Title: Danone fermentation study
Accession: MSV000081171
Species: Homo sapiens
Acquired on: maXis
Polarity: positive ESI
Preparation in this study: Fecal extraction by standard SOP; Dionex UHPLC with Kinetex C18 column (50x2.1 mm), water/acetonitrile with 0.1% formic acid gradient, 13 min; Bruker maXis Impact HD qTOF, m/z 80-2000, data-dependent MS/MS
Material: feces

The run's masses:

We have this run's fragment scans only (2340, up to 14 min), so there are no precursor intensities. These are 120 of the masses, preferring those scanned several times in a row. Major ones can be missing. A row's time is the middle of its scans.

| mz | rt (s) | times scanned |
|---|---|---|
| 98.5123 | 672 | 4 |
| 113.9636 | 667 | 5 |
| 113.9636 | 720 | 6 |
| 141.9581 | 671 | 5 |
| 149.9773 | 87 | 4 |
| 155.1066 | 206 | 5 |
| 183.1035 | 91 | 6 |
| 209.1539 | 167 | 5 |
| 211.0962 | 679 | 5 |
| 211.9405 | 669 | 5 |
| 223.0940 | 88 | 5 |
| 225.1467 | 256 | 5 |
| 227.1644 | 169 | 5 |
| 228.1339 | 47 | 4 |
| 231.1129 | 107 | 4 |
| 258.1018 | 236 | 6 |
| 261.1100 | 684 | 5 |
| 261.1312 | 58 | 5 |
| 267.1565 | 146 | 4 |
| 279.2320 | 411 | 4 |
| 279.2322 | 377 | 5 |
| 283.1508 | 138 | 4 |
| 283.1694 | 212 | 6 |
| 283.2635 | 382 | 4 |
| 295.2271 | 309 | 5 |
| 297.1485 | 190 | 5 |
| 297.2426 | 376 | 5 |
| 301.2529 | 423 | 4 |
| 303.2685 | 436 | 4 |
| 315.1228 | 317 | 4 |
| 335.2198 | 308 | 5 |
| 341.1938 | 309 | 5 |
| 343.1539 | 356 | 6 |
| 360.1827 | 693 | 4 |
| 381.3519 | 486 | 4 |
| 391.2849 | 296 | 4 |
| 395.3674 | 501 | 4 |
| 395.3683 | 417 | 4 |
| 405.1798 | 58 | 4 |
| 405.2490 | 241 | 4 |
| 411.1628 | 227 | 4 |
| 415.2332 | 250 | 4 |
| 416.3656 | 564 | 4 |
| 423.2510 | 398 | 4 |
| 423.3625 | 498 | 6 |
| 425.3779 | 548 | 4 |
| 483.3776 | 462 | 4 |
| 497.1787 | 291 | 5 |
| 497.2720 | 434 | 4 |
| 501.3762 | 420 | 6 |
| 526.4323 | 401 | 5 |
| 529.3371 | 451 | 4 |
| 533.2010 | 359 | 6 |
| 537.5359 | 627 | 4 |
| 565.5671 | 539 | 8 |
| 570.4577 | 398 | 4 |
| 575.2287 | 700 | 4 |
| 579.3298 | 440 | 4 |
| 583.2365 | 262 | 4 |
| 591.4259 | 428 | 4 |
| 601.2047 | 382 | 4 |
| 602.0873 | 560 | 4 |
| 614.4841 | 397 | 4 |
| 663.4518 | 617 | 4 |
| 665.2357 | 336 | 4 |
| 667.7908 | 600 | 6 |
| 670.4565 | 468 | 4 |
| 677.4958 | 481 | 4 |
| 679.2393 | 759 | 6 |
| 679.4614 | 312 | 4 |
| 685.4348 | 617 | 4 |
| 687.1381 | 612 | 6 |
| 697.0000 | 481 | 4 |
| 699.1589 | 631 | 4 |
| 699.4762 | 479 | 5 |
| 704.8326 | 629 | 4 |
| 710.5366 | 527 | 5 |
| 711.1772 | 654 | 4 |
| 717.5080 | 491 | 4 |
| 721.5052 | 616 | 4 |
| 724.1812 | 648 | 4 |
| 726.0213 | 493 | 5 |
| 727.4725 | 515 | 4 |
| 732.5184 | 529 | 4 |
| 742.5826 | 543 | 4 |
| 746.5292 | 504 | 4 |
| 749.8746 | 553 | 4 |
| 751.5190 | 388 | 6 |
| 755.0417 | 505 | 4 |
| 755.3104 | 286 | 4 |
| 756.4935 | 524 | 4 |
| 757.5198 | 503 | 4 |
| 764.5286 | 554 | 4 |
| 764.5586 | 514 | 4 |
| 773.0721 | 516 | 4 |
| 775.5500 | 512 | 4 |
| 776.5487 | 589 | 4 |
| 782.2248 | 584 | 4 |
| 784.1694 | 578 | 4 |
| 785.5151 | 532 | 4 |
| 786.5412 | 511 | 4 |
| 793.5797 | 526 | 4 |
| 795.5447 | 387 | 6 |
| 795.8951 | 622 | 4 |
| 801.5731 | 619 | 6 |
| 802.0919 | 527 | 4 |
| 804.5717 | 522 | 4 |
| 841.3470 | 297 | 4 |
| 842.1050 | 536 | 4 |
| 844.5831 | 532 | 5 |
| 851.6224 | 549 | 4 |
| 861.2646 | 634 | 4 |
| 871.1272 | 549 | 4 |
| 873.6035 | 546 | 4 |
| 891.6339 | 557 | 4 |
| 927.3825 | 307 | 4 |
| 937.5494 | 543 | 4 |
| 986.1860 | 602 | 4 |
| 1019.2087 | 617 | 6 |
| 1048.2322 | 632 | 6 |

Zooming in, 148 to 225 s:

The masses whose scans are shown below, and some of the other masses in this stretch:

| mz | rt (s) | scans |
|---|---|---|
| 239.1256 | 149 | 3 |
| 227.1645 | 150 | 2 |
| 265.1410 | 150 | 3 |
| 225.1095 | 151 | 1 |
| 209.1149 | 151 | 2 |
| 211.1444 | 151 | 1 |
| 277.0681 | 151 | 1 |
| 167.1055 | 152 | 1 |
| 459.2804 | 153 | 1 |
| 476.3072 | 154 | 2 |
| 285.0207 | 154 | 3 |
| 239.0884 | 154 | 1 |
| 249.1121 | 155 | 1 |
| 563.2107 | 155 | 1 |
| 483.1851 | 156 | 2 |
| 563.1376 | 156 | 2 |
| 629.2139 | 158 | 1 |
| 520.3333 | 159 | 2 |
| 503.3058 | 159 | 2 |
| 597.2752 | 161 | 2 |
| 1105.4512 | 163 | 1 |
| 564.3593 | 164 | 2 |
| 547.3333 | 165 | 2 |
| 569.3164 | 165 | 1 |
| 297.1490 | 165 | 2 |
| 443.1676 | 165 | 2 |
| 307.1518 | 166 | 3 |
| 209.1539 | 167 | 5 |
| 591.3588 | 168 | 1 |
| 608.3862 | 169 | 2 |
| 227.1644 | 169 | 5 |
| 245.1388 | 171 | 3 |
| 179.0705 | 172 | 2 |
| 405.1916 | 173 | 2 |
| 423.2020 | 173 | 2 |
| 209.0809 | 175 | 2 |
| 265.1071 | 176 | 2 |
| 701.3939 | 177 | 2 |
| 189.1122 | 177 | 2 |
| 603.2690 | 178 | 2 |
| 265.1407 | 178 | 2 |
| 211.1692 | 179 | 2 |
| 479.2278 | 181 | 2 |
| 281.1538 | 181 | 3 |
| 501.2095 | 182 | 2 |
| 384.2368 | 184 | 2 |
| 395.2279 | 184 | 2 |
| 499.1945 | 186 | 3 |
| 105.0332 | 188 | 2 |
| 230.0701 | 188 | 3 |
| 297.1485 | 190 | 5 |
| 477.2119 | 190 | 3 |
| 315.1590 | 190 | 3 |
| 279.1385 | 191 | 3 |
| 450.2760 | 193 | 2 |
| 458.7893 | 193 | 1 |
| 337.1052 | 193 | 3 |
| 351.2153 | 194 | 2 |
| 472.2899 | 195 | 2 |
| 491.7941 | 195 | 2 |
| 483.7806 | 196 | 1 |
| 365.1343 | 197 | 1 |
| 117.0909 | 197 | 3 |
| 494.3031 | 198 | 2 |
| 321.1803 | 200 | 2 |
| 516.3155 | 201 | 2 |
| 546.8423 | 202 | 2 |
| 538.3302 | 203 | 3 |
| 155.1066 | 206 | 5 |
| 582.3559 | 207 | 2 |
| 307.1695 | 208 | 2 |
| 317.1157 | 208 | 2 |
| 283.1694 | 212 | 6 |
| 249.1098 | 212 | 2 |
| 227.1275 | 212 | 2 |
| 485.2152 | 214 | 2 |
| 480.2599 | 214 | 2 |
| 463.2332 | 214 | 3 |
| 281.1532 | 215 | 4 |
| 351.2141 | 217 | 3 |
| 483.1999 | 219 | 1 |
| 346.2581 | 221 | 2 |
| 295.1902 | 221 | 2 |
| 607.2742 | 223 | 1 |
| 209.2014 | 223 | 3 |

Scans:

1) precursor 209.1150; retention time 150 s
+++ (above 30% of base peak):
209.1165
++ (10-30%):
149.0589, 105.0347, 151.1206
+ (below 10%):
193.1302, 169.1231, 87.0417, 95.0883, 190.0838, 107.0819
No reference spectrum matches. No formula scored well. Fragments with one fitting formula: 169.1231 C10H17O2+.

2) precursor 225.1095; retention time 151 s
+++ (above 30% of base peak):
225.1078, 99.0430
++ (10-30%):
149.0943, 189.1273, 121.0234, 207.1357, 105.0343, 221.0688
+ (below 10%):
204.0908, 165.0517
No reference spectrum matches. No formula scored well.

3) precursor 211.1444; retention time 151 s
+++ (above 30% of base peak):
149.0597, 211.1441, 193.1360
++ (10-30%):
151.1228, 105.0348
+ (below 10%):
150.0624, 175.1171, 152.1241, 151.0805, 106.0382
Tentative composition C11H19N2O2+.

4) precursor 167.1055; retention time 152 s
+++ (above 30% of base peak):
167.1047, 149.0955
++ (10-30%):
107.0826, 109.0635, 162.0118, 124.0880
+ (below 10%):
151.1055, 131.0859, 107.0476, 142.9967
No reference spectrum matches. No formula scored well. Neutral losses: H2O to 149.0955.

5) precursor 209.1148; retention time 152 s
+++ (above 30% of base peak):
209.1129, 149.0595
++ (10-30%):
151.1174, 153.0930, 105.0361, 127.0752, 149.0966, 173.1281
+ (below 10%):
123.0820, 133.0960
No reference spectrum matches. No formula scored well.

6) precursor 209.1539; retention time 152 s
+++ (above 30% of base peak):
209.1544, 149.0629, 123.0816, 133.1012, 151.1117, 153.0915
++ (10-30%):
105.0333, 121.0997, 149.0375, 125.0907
Ion formula C13H21O2+; adduct and structure open.

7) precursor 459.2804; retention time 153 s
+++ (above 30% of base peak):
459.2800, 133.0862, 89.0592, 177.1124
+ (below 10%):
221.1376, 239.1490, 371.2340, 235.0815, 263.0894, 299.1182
C20H42O11, [M+H]+: decaethylene glycol or an isomer (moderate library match). OCCOCCOCCOCCOCCOCCOCCOCCOCCOCCO. Compound class: Organooxygen compounds.
Assigned peaks:
459.2800 = C20H43O11+ precursor
239.1490 = C10H23O6+
221.1376 = C10H21O5+
177.1124 = C8H17O4+
133.0862 = C6H13O3+
89.0592 = C4H9O2+

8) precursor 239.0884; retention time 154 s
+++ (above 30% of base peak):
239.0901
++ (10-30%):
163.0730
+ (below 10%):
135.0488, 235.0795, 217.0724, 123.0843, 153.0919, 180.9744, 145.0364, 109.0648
Tentative composition C10H16NaO5+. Another ion of the same compound would help confirm this.

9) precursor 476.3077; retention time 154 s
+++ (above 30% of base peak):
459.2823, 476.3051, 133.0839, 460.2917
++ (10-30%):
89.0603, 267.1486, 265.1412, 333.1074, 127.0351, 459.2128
Elutes with scan 7, and the two masses fit one molecule, C20H42O11, as [M+H]+ there and [M+NH4]+ here. The ion is then C20H46NO11+.

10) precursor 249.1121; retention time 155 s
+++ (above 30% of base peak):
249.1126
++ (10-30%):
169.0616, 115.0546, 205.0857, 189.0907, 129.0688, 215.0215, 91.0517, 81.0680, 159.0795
Ion formula C14H17O4+; adduct and structure open.

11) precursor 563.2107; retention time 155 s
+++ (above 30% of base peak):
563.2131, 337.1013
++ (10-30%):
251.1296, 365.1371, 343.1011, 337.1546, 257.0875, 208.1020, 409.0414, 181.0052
Tentative composition C26H36NaO12+. A better scan would help confirm this.

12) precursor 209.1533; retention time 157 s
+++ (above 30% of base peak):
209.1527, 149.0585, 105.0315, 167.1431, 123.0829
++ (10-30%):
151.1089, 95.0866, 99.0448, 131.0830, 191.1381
Ion formula C13H21O2+; adduct and structure open.

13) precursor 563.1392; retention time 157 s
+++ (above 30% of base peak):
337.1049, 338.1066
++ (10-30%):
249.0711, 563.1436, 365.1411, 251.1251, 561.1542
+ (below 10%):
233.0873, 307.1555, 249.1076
Tentative composition C24H28NaO14+. A better scan would help confirm this.
Assigned peaks:
307.1555 = C17H23O5+
251.1251 = C12H20NaO4+

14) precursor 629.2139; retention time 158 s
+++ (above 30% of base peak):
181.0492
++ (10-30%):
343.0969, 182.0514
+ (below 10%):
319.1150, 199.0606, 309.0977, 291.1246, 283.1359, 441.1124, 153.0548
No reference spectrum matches. No formula scored well. Fragments with one fitting formula: 153.0548 C8H9O3+.

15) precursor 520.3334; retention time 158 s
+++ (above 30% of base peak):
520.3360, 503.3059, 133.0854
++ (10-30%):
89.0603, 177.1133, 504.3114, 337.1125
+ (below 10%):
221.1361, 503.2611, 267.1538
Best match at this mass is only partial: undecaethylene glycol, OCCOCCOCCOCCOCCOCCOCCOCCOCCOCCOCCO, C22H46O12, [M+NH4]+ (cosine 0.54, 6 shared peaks). No formula scored well. Neutral losses: NH3 to 503.3059. Fragments with one fitting formula: 89.0603 C4H9O2+. Often a marker: 89.0603 (polyethylene glycol unit); isomers are possible.

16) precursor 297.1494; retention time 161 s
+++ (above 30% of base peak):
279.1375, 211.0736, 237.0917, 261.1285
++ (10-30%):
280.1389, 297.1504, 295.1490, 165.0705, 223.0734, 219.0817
Ion formula C19H21O3+; adduct and structure open. A better scan would help confirm this.
Structure candidates for C19H20O3 [M+H]+, most likely first:
Cryptotanshinone, CC1COC2=C1C(=O)C(=O)c1c2ccc2c1CCCC2(C)C (6%)
CC1CC2=C(O1)C(=O)c1c(ccc3c1CCCC3(C)C)C2=O (4%)
not listed (90%)
Assigned peaks:
297.1504 = C19H21O3+ precursor
279.1375 = C19H19O2+ loss of H2O
261.1285 = C19H17O+ loss of 2 H2O
237.0917 = C16H13O2+ loss of C3H8O
165.0705 = C13H9+ loss of C6H12O3

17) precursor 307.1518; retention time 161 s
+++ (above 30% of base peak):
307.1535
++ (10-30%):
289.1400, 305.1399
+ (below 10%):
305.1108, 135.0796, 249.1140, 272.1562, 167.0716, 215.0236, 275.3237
Tentative composition C15H24NaO5+.

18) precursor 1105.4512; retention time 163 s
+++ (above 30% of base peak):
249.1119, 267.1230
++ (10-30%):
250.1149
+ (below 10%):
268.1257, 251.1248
Ion formula C54H73O24+; adduct and structure open. Likely class: Lignan glycosides.
Assigned peaks:
267.1230 = C14H19O5+
249.1119 = C14H17O4+

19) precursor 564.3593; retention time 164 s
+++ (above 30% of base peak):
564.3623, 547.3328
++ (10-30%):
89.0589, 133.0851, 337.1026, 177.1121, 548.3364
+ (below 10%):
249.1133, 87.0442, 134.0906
[M+NH4]+ of C24H50O13, probably dodecaethylene glycol, OCCOCCOCCOCCOCCOCCOCCOCCOCCOCCOCCOCCO. Likely class: Organooxygen compounds.
Structure candidates for C24H50O13 [M+NH4]+, most likely first:
dodecaethylene glycol, OCCOCCOCCOCCOCCOCCOCCOCCOCCOCCOCCOCCO (71%)
not listed (29%)
Assigned peaks:
564.3623 = C24H54NO13+ precursor
547.3328 = C24H51O13+ loss of NH3
249.1133 = C14H17O4+
177.1121 = C8H17O4+
133.0851 = C6H13O3+
89.0589 = C4H9O2+
87.0442 = C4H7O2+

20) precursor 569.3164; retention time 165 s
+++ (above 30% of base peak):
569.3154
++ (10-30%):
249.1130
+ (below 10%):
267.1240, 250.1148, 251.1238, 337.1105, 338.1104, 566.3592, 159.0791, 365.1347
Comes out with scan 19, and together they fit one molecule, C24H50O13, as [M+NH4]+ there and [M+Na]+ here. [M+Na]+ of C24H50O13; best candidate, uncertain: dodecaethylene glycol, OCCOCCOCCOCCOCCOCCOCCOCCOCCOCCOCCOCCO. Another ion of the same compound would help confirm this.
Assigned peaks:
569.3154 = C24H50NaO13+ precursor
337.1105 = C11H22NaO10+
267.1240 = C14H19O5+
249.1130 = C14H17O4+

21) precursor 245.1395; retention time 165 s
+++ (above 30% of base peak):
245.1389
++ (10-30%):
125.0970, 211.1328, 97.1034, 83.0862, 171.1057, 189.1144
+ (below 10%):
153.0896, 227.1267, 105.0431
Ion formula C12H21O5+; adduct and structure open. A better scan would help confirm this.

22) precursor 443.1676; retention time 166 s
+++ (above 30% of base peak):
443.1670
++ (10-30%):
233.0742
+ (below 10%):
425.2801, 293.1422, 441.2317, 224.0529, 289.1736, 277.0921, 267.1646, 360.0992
Tentative composition C22H28NaO8+. A better scan would help confirm this.

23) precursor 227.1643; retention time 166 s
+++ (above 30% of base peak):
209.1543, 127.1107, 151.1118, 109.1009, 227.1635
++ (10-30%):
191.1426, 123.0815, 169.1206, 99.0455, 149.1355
Likely formula C13H22O3 ([M+H]+, ion C13H23O3+). A better scan would help confirm this.
Assigned peaks:
227.1635 = C13H23O3+ precursor
209.1543 = C13H21O2+ loss of H2O
191.1426 = C13H19O+ loss of 2 H2O
151.1118 = C10H15O+ loss of C3H8O2
127.1107 = C8H15O+ loss of C5H8O2
109.1009 = C8H13+ loss of C5H10O3

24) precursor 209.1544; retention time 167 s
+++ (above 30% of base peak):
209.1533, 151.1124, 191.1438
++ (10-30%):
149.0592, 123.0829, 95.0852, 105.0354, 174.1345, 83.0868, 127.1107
Comes out with scan 23, and the two masses fit one molecule, C13H22O3, as [M+H]+ there and [M+H-H2O]+ here. So this ion is probably C13H21O2+.

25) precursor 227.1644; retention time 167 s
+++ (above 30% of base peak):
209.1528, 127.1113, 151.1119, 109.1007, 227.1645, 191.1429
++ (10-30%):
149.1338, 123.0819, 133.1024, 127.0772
Likely formula C13H22O3 ([M+H]+, ion C13H23O3+).
Structure candidates for C13H22O3 [M+H]+, most likely first:
6,6-dimethyl-2,5,10-undecanetrione, CC(=O)CCCC(C)(C)C(=O)CCC(C)=O (19%)
not listed (81%)
Assigned peaks:
227.1645 = C13H23O3+ precursor
209.1528 = C13H21O2+ loss of H2O
191.1429 = C13H19O+ loss of 2 H2O
151.1119 = C10H15O+ loss of C3H8O2
127.1113 = C8H15O+ loss of C5H8O2
109.1007 = C8H13+ loss of C5H10O3

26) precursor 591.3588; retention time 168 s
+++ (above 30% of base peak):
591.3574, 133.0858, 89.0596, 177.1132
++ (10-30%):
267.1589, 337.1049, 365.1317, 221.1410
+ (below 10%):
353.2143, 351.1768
[M+H]+ of C26H54O14, probably HO-PEG13-OH, OCCOCCOCCOCCOCCOCCOCCOCCOCCOCCOCCOCCOCCO. Likely class: Organooxygen compounds. A better scan would help confirm this.
Structure candidates for C26H54O14 [M+H]+, most likely first:
HO-PEG13-OH, OCCOCCOCCOCCOCCOCCOCCOCCOCCOCCOCCOCCOCCO (79%)
not listed (21%)
Assigned peaks:
591.3574 = C26H55O14+ precursor
267.1589 = C15H23O4+
133.0858 = C6H13O3+
89.0596 = C4H9O2+

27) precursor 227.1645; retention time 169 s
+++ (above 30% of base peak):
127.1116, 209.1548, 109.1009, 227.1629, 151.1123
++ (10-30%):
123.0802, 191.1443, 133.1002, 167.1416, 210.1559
Likely formula C13H22O3 ([M+H]+, ion C13H23O3+).
Structure candidates for C13H22O3 [M+H]+, most likely first:
6,6-dimethyl-2,5,10-undecanetrione, CC(=O)CCCC(C)(C)C(=O)CCC(C)=O (19%)
not listed (81%)
Assigned peaks:
227.1629 = C13H23O3+ precursor
151.1123 = C10H15O+ loss of C3H8O2
133.1002 = C10H13+
127.1116 = C8H15O+ loss of C5H8O2
123.0802 = C8H11O+ loss of C5H12O2
109.1009 = C8H13+ loss of C5H10O3

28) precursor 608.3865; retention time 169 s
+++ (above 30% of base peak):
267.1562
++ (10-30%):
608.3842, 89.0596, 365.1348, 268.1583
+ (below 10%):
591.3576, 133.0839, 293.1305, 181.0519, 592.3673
Comes out with scan 26, and together they fit one molecule, C26H54O14, as [M+H]+ there and [M+NH4]+ here. So this ion is probably C26H58NO14+.

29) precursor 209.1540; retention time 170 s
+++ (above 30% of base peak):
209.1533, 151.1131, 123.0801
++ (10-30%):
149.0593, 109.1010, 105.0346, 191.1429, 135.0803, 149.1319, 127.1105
Elutes with scan 23, and together they fit one molecule, C13H22O3, as [M+H]+ there and [M+H-H2O]+ here. The ion is then C13H21O2+.

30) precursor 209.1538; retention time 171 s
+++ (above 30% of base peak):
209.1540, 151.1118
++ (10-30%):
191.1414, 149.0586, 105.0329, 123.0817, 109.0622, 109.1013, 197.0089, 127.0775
Appears at about the same time as scan 23, and the two masses fit one molecule, C13H22O3, as [M+H]+ there and [M+H-H2O]+ here. That would make the ion C13H21O2+.

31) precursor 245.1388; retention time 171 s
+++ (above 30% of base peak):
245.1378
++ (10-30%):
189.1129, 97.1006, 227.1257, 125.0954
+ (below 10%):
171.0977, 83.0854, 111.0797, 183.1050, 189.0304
Tentative composition C12H21O5+.

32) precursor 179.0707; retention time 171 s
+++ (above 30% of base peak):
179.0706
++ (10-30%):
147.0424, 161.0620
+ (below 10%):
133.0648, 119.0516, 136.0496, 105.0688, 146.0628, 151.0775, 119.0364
Ion formula C10H11O3+; adduct and structure open. A better scan would help confirm this.

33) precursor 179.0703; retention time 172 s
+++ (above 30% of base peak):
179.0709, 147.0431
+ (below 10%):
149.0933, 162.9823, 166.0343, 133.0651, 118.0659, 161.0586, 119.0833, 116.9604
Likely formula C10H10O3 ([M+H]+, ion C10H11O3+).
Structure candidates for C10H10O3 [M+H]+, most likely first:
Methyl 4-hydroxycinnamate, COC(=O)C=Cc1ccc(O)cc1 (19%)
Coniferyl aldehyde, COc1cc(C=CC=O)ccc1O (4%)
methyl 3-formylbicyclo[2.2.1]hepta-2,5-diene-2-carboxylate, COC(=O)C1=C(C=O)C2C=CC1C2 (3%)
not listed (74%)
Assigned peaks:
179.0709 = C10H11O3+ precursor
161.0586 = C10H9O2+ loss of H2O
147.0431 = C9H7O2+ loss of CH4O
133.0651 = C9H9O+ loss of CH2O2

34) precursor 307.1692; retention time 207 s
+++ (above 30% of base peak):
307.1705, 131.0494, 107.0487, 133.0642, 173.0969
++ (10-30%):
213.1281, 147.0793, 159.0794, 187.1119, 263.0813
Ion formula C21H23O2+; adduct and structure open.
Assigned peaks:
307.1705 = C21H23O2+ precursor
213.1281 = C15H17O+ loss of C6H6O
187.1119 = C13H15O+ loss of C8H8O
173.0969 = C12H13O+ loss of C9H10O
159.0794 = C11H11O+ loss of C10H12O
133.0642 = C9H9O+ loss of C12H14O
131.0494 = C9H7O+ loss of C12H16O
107.0487 = C7H7O+

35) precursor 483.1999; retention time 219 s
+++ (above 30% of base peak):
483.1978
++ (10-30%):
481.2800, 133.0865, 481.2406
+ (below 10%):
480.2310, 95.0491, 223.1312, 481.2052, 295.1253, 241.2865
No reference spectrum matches. No formula scored well. Fragments with one fitting formula: 133.0865 C6H13O3+. Often a marker: 133.0865 (polyethylene glycol unit); isomers are possible.

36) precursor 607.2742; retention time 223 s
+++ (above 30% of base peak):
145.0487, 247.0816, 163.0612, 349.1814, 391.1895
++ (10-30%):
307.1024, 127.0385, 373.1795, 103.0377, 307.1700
Likely formula C31H42O12 ([M+H]+, ion C31H43O12+).
Assigned peaks:
349.1814 = C23H25O3+
307.1700 = C21H23O2+
307.1024 = C12H19O9+
247.0816 = C10H15O7+
145.0487 = C6H9O4+
127.0385 = C6H7O3+

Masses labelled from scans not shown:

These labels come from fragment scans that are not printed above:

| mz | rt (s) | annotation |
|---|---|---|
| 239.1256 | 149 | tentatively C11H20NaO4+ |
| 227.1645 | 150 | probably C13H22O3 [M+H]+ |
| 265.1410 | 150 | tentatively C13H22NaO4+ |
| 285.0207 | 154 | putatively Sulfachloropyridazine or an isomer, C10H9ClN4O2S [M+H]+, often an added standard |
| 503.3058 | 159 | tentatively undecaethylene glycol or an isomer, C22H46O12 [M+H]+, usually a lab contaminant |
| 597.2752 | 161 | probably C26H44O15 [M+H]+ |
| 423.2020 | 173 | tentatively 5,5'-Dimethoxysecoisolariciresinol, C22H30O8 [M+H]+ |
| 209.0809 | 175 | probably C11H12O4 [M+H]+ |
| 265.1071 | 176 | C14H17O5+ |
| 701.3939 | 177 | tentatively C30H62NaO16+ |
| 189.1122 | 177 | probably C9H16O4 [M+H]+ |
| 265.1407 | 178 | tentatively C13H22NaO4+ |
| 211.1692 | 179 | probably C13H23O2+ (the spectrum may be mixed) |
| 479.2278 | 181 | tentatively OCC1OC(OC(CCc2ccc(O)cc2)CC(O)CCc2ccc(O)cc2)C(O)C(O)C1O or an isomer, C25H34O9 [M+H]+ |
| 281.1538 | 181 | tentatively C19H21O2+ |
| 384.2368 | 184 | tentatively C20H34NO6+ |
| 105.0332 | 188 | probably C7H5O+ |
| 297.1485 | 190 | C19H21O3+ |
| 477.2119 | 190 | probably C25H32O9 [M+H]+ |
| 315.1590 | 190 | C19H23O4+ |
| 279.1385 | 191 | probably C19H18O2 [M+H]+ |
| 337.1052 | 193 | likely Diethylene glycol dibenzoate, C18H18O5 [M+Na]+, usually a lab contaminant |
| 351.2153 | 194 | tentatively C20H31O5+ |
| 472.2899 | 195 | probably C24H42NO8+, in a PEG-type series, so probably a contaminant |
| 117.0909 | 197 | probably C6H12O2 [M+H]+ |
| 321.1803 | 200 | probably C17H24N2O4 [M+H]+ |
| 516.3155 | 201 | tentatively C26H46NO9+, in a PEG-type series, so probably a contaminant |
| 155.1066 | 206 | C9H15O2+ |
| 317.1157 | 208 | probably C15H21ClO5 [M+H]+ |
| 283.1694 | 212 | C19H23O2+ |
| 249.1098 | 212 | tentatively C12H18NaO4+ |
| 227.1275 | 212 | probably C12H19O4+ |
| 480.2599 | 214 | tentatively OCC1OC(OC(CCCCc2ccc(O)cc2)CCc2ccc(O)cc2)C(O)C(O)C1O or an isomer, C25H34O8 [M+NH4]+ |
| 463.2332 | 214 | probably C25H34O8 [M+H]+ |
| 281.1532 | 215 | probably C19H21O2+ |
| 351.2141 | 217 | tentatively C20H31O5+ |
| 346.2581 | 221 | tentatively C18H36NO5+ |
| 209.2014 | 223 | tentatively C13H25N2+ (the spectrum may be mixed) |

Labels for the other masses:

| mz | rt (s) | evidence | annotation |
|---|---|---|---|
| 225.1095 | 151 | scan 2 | not assigned |
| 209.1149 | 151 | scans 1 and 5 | not assigned |
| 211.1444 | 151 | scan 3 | tentatively C11H19N2O2+ |
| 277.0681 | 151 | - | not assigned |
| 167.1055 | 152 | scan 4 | not assigned |
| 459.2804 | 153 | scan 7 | tentatively decaethylene glycol or an isomer, C20H42O11 [M+H]+, usually a lab contaminant |
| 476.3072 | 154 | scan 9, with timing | probably [M+NH4]+ of the molecule that gives 459.2804 (tentatively decaethylene glycol or an isomer), usually a lab contaminant |
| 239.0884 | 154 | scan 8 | tentatively C10H16NaO5+ |
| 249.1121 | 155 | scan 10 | probably C14H17O4+ |
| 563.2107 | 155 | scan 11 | tentatively C26H36NaO12+ |
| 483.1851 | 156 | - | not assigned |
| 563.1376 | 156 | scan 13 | tentatively C24H28NaO14+ |
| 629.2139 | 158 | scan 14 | not assigned |
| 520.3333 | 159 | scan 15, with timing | probably [M+NH4]+ of the molecule that gives 503.3058 (tentatively undecaethylene glycol or an isomer), usually a lab contaminant |
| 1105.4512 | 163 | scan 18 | C54H73O24+ |
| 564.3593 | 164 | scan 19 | likely dodecaethylene glycol, C24H50O13 [M+NH4]+, usually a lab contaminant |
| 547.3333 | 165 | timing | probably [M+H]+ of the molecule that gives 564.3593 (likely dodecaethylene glycol), usually a lab contaminant |
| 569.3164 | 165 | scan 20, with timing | probably [M+Na]+ of the molecule that gives 564.3593 (likely dodecaethylene glycol), usually a lab contaminant |
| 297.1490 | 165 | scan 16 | probably C19H21O3+ |
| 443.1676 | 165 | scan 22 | tentatively C22H28NaO8+ |
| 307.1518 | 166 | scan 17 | tentatively C15H24NaO5+ |
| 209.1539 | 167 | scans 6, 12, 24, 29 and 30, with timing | probably [M+H-H2O]+ of the molecule that gives 227.1644 (C13H22O3) |
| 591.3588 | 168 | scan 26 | likely HO-PEG13-OH, C26H54O14 [M+H]+, usually a lab contaminant |
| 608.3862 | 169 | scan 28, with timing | probably [M+NH4]+ of the molecule that gives 591.3588 (likely HO-PEG13-OH), usually a lab contaminant |
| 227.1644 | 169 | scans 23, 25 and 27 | probably C13H22O3 [M+H]+ |
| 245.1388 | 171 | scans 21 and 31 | probably C12H21O5+ |
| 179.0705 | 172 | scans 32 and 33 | probably C10H10O3 [M+H]+ |
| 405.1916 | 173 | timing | probably [M+H-H2O]+ of the molecule that gives 423.2020 (tentatively 5,5'-Dimethoxysecoisolariciresinol) |
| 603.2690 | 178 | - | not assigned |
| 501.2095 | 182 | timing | probably [M+Na]+ of the molecule that gives 479.2278 (C25H34O9) |
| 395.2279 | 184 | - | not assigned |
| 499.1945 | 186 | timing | probably [M+Na]+ of the molecule that gives 477.2119 (C25H32O9) |
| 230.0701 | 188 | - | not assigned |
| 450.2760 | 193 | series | probably a PEG-type polymer or detergent, one of a series with steps of C2H4O |
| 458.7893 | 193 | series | probably a PEG-type polymer or detergent, one of a series with steps of C2H4O |
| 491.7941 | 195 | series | probably a PEG-type polymer or detergent, one of a series with steps of C2H4O |
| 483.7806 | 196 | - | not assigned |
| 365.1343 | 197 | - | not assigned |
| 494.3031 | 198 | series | probably a PEG-type polymer or detergent, one of a series with steps of C2H4O |
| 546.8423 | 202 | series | probably a PEG-type polymer or detergent, one of a series with steps of C2H4O |
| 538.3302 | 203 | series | probably a PEG-type polymer or detergent, one of a series with steps of C2H4O |
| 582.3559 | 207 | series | probably a PEG-type polymer or detergent, one of a series with steps of C2H4O |
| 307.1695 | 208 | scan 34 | C21H23O2+ |
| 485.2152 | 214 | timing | probably [M+Na]+ of the molecule that gives 480.2599 (C25H34O8) |
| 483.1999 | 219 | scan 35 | not assigned |
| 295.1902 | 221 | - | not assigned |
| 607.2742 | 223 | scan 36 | probably C31H42O12 [M+H]+ |

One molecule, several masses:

- At 153 s, 2 masses probably come from one molecule, tentatively decaethylene glycol or an isomer (C20H42O11), usually a lab contaminant: 459.2804 [M+H]+ and 476.3072 [M+NH4]+.
- At 159 s, 2 masses probably come from one molecule, tentatively undecaethylene glycol or an isomer (C22H46O12), usually a lab contaminant: 503.3058 [M+H]+ and 520.3333 [M+NH4]+.
- At 164 s, 3 masses probably come from one molecule, likely dodecaethylene glycol (C24H50O13), usually a lab contaminant: 564.3593 [M+NH4]+, 547.3333 [M+H]+ and 569.3164 [M+Na]+.
- At 168 s, 2 masses probably come from one molecule, likely HO-PEG13-OH (C26H54O14), usually a lab contaminant: 591.3588 [M+H]+ and 608.3862 [M+NH4]+.
- At 169 s, 2 masses probably come from one molecule, C13H22O3: 227.1644 [M+H]+ and 209.1539 [M+H-H2O]+.
- At 173 s, 2 masses probably come from one molecule, tentatively 5,5'-Dimethoxysecoisolariciresinol (C22H30O8): 423.2020 [M+H]+ and 405.1916 [M+H-H2O]+.
- At 181 s, 2 masses probably come from one molecule, tentatively OCC1OC(OC(CCc2ccc(O)cc2)CC(O)CCc2ccc(O)cc2)C(O)C(O)C1O or an isomer (C25H34O9): 479.2278 [M+H]+ and 501.2095 [M+Na]+.
- At 190 s, 2 masses probably come from one molecule, C25H32O9: 477.2119 [M+H]+ and 499.1945 [M+Na]+.
- At 214 s, 2 masses probably come from one molecule, tentatively OCC1OC(OC(CCCCc2ccc(O)cc2)CCc2ccc(O)cc2)C(O)C(O)C1O or an isomer (C25H34O8): 480.2599 [M+NH4]+ and 485.2152 [M+Na]+.